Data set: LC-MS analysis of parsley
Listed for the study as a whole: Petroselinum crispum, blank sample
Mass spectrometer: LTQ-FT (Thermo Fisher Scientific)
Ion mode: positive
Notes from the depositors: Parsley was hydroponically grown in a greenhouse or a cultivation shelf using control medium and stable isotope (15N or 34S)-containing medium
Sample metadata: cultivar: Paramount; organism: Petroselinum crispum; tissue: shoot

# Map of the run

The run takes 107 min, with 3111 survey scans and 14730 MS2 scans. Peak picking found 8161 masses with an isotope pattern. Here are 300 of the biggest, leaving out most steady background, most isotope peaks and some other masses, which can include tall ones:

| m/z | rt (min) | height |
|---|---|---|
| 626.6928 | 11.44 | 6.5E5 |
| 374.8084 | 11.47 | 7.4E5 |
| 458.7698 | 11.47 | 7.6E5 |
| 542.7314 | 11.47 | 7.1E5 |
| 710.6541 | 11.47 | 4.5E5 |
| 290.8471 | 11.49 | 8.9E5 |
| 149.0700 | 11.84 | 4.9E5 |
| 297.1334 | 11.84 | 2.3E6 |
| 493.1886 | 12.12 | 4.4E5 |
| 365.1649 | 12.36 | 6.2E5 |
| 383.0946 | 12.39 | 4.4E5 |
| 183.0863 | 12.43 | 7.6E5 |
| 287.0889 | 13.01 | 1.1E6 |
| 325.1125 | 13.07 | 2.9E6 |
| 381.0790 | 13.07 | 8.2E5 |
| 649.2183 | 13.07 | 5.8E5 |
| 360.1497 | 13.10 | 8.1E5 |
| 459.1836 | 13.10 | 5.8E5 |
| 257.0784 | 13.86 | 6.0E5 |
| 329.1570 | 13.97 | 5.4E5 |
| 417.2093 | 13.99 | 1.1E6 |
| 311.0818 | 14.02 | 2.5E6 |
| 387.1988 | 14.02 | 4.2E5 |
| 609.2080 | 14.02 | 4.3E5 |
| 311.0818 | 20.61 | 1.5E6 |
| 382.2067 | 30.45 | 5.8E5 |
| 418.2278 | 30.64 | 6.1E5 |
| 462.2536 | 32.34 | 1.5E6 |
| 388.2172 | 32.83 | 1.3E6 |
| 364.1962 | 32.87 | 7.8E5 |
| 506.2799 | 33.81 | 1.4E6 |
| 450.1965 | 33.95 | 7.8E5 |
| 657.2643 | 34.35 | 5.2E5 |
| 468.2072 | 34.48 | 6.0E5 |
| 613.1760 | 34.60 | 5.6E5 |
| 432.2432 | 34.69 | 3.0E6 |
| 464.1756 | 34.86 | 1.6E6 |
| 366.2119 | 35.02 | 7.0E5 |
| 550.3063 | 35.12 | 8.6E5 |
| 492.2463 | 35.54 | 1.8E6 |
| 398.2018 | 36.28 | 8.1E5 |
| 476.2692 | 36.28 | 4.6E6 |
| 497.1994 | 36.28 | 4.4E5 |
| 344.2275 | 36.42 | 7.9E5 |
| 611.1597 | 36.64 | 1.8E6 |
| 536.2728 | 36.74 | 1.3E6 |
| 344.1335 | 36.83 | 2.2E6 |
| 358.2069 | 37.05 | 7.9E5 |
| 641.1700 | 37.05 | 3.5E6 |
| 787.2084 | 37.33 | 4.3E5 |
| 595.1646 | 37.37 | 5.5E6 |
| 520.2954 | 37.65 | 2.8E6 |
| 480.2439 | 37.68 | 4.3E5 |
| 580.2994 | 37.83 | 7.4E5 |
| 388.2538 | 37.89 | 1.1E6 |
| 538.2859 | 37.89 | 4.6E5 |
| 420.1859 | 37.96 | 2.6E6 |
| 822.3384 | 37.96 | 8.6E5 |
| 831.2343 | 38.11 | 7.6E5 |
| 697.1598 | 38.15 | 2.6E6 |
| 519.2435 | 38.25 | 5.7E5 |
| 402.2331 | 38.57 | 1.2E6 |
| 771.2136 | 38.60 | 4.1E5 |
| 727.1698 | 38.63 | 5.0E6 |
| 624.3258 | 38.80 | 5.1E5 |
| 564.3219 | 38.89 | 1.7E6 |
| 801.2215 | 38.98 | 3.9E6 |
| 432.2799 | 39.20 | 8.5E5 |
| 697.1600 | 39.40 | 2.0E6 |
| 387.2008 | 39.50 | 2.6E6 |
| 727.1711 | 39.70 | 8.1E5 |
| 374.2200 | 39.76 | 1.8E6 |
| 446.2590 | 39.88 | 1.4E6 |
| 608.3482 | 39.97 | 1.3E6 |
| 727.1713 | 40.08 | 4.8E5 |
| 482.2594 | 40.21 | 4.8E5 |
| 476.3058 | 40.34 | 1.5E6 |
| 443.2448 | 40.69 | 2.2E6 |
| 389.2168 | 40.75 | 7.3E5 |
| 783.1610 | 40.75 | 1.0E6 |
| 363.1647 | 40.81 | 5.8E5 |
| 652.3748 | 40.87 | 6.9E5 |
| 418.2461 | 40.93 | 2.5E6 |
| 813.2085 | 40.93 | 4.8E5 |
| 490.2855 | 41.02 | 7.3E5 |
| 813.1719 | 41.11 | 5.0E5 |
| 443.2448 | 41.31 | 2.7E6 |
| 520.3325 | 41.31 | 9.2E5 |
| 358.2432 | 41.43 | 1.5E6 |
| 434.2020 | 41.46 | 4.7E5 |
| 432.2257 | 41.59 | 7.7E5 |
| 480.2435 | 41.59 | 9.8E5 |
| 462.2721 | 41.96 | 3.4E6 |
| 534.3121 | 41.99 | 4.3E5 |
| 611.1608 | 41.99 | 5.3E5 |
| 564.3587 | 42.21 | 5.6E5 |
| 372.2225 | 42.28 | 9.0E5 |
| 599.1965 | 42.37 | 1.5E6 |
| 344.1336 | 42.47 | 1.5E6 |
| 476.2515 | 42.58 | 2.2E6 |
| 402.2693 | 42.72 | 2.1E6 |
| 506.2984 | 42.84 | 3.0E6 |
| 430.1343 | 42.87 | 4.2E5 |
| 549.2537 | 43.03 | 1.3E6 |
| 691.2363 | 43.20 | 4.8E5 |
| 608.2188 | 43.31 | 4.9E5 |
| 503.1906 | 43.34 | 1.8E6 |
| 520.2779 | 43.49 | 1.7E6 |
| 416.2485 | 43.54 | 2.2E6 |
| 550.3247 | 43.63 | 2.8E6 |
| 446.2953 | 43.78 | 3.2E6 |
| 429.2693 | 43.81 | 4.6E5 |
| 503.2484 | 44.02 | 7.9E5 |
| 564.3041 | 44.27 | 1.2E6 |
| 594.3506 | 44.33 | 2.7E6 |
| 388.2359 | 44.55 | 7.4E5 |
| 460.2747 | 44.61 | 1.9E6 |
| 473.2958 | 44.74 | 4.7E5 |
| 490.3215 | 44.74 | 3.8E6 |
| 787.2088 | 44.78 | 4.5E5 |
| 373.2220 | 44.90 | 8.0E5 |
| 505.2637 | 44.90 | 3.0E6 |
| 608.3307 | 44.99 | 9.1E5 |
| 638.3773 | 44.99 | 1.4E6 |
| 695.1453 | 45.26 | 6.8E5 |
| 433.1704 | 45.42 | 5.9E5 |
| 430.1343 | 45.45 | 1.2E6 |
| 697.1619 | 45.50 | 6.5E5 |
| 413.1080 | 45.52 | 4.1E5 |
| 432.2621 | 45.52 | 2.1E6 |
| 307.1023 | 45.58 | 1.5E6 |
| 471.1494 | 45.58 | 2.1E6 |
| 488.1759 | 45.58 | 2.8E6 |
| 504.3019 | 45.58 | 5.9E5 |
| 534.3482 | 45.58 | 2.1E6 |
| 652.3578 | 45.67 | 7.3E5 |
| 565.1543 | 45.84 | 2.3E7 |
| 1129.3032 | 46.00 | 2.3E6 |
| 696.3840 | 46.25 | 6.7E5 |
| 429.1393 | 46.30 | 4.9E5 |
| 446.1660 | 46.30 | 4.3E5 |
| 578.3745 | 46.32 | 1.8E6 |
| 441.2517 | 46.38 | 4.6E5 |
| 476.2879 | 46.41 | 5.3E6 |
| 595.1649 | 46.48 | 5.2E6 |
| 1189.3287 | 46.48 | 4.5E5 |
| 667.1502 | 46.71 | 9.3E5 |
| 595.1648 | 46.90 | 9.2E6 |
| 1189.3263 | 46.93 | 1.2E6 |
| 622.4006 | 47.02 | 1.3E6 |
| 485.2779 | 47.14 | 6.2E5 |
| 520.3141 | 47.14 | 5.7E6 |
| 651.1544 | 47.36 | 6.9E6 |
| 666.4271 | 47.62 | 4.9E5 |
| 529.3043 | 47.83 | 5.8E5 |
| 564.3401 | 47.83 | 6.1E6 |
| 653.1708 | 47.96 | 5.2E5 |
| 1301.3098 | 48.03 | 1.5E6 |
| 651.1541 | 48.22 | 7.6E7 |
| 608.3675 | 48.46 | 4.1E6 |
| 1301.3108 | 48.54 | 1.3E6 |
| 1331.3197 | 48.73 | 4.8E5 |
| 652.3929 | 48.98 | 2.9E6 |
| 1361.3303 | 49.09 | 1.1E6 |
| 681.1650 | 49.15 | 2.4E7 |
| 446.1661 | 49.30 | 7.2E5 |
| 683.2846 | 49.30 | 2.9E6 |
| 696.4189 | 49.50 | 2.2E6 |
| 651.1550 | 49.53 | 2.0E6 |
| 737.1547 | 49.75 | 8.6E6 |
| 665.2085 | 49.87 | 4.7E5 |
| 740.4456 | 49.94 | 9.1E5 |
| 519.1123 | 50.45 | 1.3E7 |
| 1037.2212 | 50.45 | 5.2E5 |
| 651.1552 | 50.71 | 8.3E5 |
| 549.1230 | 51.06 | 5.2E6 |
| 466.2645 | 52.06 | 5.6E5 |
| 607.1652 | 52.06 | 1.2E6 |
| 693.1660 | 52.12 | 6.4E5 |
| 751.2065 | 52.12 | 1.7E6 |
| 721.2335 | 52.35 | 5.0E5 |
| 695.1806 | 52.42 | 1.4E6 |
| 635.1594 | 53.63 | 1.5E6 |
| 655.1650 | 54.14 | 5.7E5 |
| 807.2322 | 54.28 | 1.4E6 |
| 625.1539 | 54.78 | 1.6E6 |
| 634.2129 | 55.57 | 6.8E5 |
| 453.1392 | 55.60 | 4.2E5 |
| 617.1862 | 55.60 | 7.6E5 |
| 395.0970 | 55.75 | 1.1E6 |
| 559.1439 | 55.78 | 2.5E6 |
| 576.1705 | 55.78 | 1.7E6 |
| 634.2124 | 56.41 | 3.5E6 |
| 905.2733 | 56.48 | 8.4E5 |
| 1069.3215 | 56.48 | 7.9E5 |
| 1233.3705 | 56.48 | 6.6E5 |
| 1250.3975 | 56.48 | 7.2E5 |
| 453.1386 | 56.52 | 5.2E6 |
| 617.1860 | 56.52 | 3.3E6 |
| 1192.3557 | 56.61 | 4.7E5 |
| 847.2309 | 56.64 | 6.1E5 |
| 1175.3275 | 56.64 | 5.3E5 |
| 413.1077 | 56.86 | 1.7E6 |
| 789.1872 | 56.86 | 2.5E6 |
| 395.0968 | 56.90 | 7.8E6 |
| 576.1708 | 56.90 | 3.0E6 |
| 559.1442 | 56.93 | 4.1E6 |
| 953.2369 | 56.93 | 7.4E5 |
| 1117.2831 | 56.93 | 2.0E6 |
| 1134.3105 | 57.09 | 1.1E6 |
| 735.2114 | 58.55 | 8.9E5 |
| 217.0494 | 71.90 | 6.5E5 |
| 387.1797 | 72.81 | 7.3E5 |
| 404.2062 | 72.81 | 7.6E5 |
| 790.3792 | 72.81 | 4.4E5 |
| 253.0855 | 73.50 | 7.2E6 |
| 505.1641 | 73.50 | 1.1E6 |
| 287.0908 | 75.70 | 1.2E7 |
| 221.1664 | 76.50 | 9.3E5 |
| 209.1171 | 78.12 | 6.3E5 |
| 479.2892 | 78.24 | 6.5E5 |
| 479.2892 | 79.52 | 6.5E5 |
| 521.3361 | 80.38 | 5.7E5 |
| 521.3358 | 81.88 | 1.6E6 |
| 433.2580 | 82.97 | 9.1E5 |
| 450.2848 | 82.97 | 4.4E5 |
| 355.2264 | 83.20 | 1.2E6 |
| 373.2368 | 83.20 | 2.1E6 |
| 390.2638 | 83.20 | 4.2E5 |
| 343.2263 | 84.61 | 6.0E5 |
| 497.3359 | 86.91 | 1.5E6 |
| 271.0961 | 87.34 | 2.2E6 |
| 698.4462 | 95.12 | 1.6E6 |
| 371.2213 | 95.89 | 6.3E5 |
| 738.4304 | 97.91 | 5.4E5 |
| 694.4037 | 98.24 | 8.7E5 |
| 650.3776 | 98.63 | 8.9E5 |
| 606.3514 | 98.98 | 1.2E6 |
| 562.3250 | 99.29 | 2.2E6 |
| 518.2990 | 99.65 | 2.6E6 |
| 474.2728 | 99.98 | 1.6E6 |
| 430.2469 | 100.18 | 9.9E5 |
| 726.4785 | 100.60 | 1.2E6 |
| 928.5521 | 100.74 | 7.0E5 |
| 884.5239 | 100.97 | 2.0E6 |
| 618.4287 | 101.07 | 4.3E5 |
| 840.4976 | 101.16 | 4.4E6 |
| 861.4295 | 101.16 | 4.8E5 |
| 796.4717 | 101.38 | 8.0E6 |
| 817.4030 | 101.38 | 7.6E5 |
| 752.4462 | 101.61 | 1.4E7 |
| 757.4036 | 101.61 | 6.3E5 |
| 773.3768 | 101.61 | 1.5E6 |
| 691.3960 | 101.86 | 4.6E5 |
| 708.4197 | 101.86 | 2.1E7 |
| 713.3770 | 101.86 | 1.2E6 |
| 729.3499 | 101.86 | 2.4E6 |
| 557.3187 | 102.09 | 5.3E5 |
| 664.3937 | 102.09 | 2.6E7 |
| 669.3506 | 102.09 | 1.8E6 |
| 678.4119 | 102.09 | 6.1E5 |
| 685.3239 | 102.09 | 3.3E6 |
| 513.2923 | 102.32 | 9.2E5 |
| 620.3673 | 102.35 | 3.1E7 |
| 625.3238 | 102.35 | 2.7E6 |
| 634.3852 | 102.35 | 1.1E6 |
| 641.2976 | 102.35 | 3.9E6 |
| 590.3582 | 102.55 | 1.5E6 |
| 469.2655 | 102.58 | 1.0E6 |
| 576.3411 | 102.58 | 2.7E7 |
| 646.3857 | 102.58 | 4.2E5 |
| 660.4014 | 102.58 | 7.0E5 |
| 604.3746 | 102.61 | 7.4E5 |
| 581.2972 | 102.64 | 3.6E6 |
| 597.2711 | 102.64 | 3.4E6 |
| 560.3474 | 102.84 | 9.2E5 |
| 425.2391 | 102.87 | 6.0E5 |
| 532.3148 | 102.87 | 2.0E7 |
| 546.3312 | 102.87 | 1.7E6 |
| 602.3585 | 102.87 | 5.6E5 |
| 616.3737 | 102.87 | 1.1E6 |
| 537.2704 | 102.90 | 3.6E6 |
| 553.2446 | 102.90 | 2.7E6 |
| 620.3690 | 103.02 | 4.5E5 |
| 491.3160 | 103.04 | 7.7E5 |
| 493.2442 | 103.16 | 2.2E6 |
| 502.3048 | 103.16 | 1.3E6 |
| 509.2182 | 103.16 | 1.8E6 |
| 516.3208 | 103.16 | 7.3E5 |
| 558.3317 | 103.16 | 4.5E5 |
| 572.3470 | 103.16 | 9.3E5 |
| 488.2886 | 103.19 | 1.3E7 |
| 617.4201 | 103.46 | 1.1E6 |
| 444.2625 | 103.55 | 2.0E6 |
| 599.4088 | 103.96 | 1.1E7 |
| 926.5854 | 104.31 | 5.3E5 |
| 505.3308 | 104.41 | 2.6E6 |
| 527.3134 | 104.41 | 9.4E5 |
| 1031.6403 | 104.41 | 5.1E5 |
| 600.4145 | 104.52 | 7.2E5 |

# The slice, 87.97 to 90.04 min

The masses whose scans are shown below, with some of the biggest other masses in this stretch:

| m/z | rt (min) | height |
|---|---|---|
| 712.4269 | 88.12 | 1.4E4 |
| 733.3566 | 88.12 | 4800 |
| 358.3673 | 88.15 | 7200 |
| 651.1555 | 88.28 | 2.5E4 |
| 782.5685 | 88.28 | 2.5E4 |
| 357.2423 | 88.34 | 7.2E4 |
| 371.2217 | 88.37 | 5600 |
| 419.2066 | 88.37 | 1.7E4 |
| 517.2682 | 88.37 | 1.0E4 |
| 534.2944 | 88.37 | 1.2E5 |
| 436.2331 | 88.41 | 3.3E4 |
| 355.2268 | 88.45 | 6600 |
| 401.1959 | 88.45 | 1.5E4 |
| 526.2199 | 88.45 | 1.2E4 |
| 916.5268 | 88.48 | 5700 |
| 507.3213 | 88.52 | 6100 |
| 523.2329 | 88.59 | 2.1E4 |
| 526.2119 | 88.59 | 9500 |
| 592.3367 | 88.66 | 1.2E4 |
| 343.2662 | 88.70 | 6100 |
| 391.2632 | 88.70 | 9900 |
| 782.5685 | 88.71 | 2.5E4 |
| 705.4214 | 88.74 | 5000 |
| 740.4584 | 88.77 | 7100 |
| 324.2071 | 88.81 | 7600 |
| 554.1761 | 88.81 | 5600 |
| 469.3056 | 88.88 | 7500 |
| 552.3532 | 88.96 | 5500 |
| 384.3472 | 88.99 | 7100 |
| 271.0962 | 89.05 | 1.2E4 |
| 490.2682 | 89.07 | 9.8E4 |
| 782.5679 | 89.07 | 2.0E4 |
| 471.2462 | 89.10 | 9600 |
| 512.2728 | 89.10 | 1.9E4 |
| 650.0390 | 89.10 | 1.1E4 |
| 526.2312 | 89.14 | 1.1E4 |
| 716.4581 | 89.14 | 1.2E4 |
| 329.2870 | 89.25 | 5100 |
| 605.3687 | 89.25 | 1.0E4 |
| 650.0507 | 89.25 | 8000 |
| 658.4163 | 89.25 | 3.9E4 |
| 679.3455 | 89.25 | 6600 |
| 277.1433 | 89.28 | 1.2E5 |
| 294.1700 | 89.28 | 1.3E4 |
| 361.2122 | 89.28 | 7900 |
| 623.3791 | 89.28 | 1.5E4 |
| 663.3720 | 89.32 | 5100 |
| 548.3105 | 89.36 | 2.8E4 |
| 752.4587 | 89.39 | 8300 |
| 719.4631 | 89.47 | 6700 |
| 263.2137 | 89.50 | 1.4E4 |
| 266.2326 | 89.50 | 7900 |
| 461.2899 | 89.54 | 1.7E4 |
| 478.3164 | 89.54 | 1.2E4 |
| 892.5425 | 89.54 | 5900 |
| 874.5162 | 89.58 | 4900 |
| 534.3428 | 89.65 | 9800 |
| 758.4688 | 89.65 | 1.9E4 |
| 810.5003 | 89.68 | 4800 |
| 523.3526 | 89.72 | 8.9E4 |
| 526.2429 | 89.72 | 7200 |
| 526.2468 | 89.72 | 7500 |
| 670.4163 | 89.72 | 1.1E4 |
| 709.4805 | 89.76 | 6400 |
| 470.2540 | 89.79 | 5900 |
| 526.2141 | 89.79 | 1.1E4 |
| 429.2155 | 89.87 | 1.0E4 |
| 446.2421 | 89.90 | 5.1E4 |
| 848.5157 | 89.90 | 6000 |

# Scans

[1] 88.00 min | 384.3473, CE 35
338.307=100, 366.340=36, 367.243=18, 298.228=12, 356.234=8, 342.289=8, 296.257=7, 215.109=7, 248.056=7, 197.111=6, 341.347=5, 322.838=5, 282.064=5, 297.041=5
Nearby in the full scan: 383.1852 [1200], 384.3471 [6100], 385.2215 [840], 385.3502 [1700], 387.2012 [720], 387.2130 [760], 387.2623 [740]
Composition C23H46NO3+; not identified further.
Candidates for C23H45NO3 [M+H]+, with the chance of each:
- Serinolamide A, CCCCCCCCCCCCCC=CCCC(=O)N(C)C(CO)COC, p=0.18
- none of these, p=0.82
Peak formulas, by exact mass:
- 338.307: C21H40NO2+ (loss of C2H6O)

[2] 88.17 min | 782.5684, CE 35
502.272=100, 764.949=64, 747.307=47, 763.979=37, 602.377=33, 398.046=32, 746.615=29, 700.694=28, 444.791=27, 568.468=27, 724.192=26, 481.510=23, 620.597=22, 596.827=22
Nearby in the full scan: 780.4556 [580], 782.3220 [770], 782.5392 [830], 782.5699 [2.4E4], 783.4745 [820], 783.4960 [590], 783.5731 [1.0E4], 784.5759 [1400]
Best ion formula, uncertain: C44H81NO8P+. Some main peaks are unassigned, so the spectrum may be mixed.

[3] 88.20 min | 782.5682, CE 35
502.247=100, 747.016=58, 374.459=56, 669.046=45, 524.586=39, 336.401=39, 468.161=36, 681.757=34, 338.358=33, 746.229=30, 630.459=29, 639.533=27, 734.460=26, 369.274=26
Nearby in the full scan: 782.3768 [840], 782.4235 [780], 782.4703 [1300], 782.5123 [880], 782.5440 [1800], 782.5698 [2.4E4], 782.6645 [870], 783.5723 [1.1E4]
Best ion formula, uncertain: C44H81NO8P+. Some main peaks are unassigned, so the spectrum may be mixed.

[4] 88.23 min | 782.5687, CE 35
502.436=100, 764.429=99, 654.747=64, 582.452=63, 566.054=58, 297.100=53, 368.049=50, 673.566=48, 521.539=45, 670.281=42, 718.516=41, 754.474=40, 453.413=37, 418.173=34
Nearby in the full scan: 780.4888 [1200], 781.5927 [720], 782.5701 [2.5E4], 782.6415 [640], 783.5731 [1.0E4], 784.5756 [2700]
A weak lead: PC 36:4, C44H80NO8P, [M+H]+.

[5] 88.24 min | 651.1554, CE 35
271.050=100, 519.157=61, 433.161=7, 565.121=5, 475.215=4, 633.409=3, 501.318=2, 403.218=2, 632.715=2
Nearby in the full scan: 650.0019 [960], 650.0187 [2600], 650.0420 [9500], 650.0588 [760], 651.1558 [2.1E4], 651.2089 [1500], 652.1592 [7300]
Ranked ion formulas (unconfirmed): C21H37N2O17P2+ 0.31. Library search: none.

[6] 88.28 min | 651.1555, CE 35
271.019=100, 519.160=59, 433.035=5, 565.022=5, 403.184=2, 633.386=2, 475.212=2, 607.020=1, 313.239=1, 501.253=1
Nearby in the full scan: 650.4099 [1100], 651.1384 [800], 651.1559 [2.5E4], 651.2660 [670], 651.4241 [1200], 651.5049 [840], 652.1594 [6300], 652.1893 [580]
Ranked ion formulas (unconfirmed): C21H37N2O17P2+ 0.50. If right, neutral C21H36N2O17P2, [M+H]+. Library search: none.

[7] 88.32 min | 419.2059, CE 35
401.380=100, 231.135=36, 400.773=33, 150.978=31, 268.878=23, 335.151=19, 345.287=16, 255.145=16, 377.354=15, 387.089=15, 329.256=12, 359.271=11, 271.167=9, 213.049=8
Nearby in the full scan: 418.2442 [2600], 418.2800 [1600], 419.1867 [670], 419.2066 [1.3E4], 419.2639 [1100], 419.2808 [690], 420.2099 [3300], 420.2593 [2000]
Best ion formula, uncertain: C23H31O7+. Some main peaks are unassigned, so the spectrum may be mixed.

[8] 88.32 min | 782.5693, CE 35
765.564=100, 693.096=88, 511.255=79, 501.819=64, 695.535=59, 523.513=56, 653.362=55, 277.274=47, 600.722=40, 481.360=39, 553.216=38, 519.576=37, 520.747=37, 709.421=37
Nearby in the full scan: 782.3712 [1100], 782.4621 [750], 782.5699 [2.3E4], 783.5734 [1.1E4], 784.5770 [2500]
Best ion formula, uncertain: C44H81NO8P+. Some main peaks are unassigned, so the spectrum may be mixed.

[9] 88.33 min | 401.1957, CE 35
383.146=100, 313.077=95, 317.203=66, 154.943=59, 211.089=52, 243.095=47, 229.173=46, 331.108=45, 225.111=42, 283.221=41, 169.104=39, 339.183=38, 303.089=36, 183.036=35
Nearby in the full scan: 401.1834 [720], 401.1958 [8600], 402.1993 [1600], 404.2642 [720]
Formula: undetermined. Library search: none.

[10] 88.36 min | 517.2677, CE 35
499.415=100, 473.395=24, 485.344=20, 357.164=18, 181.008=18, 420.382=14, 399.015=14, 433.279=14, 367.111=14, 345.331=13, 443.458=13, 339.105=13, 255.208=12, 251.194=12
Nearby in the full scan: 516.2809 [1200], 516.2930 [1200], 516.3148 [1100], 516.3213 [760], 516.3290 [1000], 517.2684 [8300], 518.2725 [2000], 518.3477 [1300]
Best ion formula, uncertain: C24H47KO7P+. Another ion of the same compound would help confirm this. Some main peaks are unassigned, so the spectrum may be mixed.

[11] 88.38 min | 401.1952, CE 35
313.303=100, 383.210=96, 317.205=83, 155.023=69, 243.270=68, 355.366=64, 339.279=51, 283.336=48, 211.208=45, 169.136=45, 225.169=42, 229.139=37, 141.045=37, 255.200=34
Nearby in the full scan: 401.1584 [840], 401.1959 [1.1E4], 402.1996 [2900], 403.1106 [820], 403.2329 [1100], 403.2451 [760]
Formula: undetermined. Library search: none.

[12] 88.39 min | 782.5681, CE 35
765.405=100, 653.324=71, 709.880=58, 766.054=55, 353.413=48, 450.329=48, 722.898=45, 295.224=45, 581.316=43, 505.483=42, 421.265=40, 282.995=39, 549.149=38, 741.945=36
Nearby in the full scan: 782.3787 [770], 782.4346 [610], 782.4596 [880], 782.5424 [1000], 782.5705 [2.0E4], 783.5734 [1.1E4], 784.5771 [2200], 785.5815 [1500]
Best ion formula, uncertain: C44H81NO8P+. Some main peaks are unassigned, so the spectrum may be mixed.

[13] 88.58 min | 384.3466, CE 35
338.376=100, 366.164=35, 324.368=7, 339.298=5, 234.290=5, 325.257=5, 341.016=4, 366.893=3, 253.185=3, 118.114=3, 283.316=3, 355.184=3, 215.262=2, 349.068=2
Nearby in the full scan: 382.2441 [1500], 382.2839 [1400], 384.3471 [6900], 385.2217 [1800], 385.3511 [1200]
Composition C23H46NO3+; not identified further. This scan alone may not settle the call. Some main peaks are unassigned, so the spectrum may be mixed.

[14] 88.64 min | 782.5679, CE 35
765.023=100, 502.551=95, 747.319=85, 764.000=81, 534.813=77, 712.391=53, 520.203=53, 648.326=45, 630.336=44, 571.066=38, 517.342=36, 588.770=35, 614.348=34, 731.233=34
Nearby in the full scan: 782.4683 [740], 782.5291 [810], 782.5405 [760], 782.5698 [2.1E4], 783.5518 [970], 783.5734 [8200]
Best ion formula, uncertain: C44H81NO8P+. This scan alone may not settle the call. Some main peaks are unassigned, so the spectrum may be mixed.

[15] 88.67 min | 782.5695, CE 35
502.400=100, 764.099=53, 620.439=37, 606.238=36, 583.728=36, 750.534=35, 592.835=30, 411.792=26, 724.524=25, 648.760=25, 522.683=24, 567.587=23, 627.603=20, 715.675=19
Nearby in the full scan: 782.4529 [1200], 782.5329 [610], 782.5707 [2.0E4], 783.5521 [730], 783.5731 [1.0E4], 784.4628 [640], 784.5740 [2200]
A weak lead: PC 36:4, C44H80NO8P, [M+H]+. Some main peaks are unassigned, so the spectrum may be mixed.

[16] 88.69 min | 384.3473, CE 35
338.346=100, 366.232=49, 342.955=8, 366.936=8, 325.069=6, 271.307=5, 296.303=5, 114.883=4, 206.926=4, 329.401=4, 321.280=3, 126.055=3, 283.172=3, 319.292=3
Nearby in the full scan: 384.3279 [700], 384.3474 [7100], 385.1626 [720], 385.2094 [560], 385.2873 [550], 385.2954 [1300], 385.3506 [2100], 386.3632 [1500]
Best ion formula, uncertain: C23H46NO3+.

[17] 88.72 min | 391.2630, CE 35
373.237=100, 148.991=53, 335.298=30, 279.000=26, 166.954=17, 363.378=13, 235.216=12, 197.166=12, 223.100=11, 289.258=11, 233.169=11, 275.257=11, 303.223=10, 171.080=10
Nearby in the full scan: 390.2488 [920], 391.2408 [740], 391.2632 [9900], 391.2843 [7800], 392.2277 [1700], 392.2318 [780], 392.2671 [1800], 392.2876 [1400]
Formula: undetermined. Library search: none. The spectrum may be mixed.

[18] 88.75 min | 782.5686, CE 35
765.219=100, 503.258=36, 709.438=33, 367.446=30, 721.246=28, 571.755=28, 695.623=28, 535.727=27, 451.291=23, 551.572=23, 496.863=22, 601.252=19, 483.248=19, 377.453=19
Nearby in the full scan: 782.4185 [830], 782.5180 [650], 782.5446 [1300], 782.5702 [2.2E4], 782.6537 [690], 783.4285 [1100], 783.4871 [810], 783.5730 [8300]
Best ion formula, uncertain: C44H81NO8P+. Some main peaks are unassigned, so the spectrum may be mixed.

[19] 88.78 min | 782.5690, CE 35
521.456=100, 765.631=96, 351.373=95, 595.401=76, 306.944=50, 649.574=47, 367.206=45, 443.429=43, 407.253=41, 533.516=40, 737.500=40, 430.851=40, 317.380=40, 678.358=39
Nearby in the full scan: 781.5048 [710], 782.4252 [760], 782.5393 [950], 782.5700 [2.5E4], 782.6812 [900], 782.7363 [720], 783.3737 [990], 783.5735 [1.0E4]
Likely the lipid PC 36:4 (C44H80NO8P, [M+H]+).

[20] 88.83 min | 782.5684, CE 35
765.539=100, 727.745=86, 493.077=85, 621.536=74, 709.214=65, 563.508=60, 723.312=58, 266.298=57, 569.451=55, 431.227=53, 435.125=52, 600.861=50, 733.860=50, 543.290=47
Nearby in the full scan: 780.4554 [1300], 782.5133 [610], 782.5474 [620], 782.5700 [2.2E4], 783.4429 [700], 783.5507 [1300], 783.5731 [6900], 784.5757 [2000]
Best ion formula, uncertain: C44H81NO8P+. This scan alone may not settle the call. Some main peaks are unassigned, so the spectrum may be mixed.

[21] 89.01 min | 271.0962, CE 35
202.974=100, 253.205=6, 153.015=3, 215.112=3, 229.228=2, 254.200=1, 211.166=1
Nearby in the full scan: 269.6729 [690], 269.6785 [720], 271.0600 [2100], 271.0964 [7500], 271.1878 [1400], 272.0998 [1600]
Composition C16H15O4+; not identified further. This scan alone may not settle the call. Some main peaks are unassigned, so the spectrum may be mixed.

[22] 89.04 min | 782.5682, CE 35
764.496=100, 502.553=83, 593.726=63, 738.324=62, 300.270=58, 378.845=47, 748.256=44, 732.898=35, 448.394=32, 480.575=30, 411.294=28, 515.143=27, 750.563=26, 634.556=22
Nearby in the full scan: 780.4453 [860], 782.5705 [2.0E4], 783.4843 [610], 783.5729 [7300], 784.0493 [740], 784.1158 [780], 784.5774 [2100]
Best ion formula, uncertain: C44H81NO8P+. Some main peaks are unassigned, so the spectrum may be mixed.

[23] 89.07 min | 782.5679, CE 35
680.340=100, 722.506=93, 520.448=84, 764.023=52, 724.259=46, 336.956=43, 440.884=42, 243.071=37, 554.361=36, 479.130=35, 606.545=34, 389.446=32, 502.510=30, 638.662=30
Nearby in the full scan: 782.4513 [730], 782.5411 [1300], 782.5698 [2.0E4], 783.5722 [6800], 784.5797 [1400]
Best ion formula, uncertain: C44H81NO8P+. This scan alone may not settle the call. Some main peaks are unassigned, so the spectrum may be mixed.

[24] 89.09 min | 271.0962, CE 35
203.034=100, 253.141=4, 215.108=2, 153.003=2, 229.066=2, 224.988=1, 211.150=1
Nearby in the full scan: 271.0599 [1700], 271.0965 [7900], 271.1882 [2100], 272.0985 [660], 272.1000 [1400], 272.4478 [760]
Composition C16H15O4+; not identified further. Class: Coumarins and derivatives.
Candidates for C16H14O4 [M+H]+, with the chance of each:
- Imperatorin, CC(C)=CCOc1c2occc2cc2ccc(=O)oc12, p=0.10
- isoimperatorin, CC(C)=CCOc1c2ccoc2cc2oc(=O)ccc12, p=0.10
- none of these, p=0.80
Peak formulas, by exact mass:
- 203.034: C11H7O4+ (loss of C5H8)

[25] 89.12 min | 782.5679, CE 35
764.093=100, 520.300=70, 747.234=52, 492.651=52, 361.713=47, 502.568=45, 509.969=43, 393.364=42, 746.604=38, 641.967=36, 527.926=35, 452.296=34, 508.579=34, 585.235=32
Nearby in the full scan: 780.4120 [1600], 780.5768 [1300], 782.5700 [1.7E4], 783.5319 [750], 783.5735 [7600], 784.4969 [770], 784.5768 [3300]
Best ion formula, uncertain: C44H81NO8P+. This scan alone may not settle the call. Some main peaks are unassigned, so the spectrum may be mixed.

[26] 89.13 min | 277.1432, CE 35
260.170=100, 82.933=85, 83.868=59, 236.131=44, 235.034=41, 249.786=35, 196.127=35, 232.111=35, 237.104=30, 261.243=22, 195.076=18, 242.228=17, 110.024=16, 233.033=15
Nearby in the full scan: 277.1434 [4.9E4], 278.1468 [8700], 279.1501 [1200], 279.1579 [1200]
Best ion formula, uncertain: C16H21O4+. Another ion of the same compound would help confirm this. Some main peaks are unassigned, so the spectrum may be mixed.

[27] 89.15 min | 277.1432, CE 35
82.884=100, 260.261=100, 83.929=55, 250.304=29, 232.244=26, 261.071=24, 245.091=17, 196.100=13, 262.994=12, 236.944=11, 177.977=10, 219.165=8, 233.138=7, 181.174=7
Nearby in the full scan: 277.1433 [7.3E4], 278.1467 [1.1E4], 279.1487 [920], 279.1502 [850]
Best ion formula, uncertain: C16H21O4+. Another ion of the same compound would help confirm this. Some main peaks are unassigned, so the spectrum may be mixed.

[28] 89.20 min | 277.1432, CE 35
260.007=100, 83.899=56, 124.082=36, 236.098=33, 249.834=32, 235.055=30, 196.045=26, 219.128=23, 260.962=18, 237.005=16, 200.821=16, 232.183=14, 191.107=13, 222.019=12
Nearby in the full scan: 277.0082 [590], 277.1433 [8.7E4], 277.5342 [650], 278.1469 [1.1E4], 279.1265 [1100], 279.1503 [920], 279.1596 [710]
Best ion formula, uncertain: C16H21O4+. Another ion of the same compound would help confirm this. Some main peaks are unassigned, so the spectrum may be mixed.

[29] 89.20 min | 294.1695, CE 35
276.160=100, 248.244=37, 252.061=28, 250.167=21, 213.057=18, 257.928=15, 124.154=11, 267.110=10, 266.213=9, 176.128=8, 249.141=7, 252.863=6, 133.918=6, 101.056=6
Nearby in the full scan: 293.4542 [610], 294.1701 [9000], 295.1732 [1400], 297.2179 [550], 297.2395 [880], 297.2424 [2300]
Composition C16H24NO4+; not identified further. Some main peaks are unassigned, so the spectrum may be mixed.

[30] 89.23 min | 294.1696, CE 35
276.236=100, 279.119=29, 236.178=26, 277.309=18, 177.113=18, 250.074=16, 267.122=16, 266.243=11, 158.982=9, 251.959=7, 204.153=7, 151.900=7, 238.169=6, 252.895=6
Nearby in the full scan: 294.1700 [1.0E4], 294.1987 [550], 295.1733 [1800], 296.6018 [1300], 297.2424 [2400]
Composition C16H24NO4+; not identified further. This scan alone may not settle the call. Some main peaks are unassigned, so the spectrum may be mixed.

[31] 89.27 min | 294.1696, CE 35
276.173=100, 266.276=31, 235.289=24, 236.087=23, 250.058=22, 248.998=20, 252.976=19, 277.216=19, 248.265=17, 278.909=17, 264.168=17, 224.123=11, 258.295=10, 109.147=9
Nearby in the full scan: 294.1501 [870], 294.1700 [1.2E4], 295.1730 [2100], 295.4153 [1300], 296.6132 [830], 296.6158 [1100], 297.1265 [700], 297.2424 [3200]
Composition C16H24NO4+; not identified further. This scan alone may not settle the call. Some main peaks are unassigned, so the spectrum may be mixed.

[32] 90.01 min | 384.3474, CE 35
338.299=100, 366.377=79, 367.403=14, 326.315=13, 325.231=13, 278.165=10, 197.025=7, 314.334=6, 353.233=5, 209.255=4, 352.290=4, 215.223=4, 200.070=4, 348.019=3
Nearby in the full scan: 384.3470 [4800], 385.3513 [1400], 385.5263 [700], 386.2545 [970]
Best ion formula, uncertain: C23H46NO3+. This scan alone may not settle the call. Some main peaks are unassigned, so the spectrum may be mixed.

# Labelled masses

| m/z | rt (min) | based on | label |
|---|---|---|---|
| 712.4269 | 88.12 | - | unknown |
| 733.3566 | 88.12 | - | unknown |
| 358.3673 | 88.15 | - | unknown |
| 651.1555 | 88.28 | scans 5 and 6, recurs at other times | unknown (perhaps background, or a peak's tail) |
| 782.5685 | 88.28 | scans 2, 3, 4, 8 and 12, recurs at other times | tentatively PC 36:4, C44H80NO8P [M+H]+ (perhaps background, or a peak's tail) |
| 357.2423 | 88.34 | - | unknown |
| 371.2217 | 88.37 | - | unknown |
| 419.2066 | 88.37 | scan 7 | tentatively C23H31O7+ (the spectrum may be mixed) |
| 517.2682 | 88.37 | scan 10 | tentatively C24H47KO7P+ (the spectrum may be mixed) |
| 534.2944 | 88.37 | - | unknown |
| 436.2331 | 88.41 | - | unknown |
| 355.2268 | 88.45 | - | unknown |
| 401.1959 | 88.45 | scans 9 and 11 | unknown |
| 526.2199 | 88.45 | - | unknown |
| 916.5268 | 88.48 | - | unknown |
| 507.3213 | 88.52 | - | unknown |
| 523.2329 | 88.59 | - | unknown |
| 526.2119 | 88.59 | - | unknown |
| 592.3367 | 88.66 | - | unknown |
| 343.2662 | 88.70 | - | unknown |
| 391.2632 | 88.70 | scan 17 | unknown |
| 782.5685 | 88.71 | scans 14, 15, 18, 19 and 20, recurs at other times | likely PC 36:4, C44H80NO8P [M+H]+ (perhaps background, or a peak's tail) |
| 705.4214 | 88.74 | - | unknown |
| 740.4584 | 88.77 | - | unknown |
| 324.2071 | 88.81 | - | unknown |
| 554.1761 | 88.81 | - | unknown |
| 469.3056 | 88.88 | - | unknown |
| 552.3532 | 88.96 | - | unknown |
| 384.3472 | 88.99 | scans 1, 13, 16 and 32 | C23H46NO3+ |
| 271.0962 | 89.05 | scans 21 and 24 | probably C16H15O4+ (the spectrum may be mixed) |
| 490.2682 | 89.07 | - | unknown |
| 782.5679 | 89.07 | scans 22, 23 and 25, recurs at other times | tentatively C44H81NO8P+ (the spectrum may be mixed) (perhaps background, or a peak's tail) |
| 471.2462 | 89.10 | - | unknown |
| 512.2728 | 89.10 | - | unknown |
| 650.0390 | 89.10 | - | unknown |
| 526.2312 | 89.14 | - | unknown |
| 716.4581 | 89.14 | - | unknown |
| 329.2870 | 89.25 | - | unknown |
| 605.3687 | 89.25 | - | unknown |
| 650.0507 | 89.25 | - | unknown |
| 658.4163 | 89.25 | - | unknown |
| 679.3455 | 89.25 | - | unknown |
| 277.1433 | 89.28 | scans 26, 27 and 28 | tentatively C16H21O4+ (the spectrum may be mixed) |
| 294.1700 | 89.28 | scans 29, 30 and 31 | probably C16H24NO4+ (the spectrum may be mixed) |
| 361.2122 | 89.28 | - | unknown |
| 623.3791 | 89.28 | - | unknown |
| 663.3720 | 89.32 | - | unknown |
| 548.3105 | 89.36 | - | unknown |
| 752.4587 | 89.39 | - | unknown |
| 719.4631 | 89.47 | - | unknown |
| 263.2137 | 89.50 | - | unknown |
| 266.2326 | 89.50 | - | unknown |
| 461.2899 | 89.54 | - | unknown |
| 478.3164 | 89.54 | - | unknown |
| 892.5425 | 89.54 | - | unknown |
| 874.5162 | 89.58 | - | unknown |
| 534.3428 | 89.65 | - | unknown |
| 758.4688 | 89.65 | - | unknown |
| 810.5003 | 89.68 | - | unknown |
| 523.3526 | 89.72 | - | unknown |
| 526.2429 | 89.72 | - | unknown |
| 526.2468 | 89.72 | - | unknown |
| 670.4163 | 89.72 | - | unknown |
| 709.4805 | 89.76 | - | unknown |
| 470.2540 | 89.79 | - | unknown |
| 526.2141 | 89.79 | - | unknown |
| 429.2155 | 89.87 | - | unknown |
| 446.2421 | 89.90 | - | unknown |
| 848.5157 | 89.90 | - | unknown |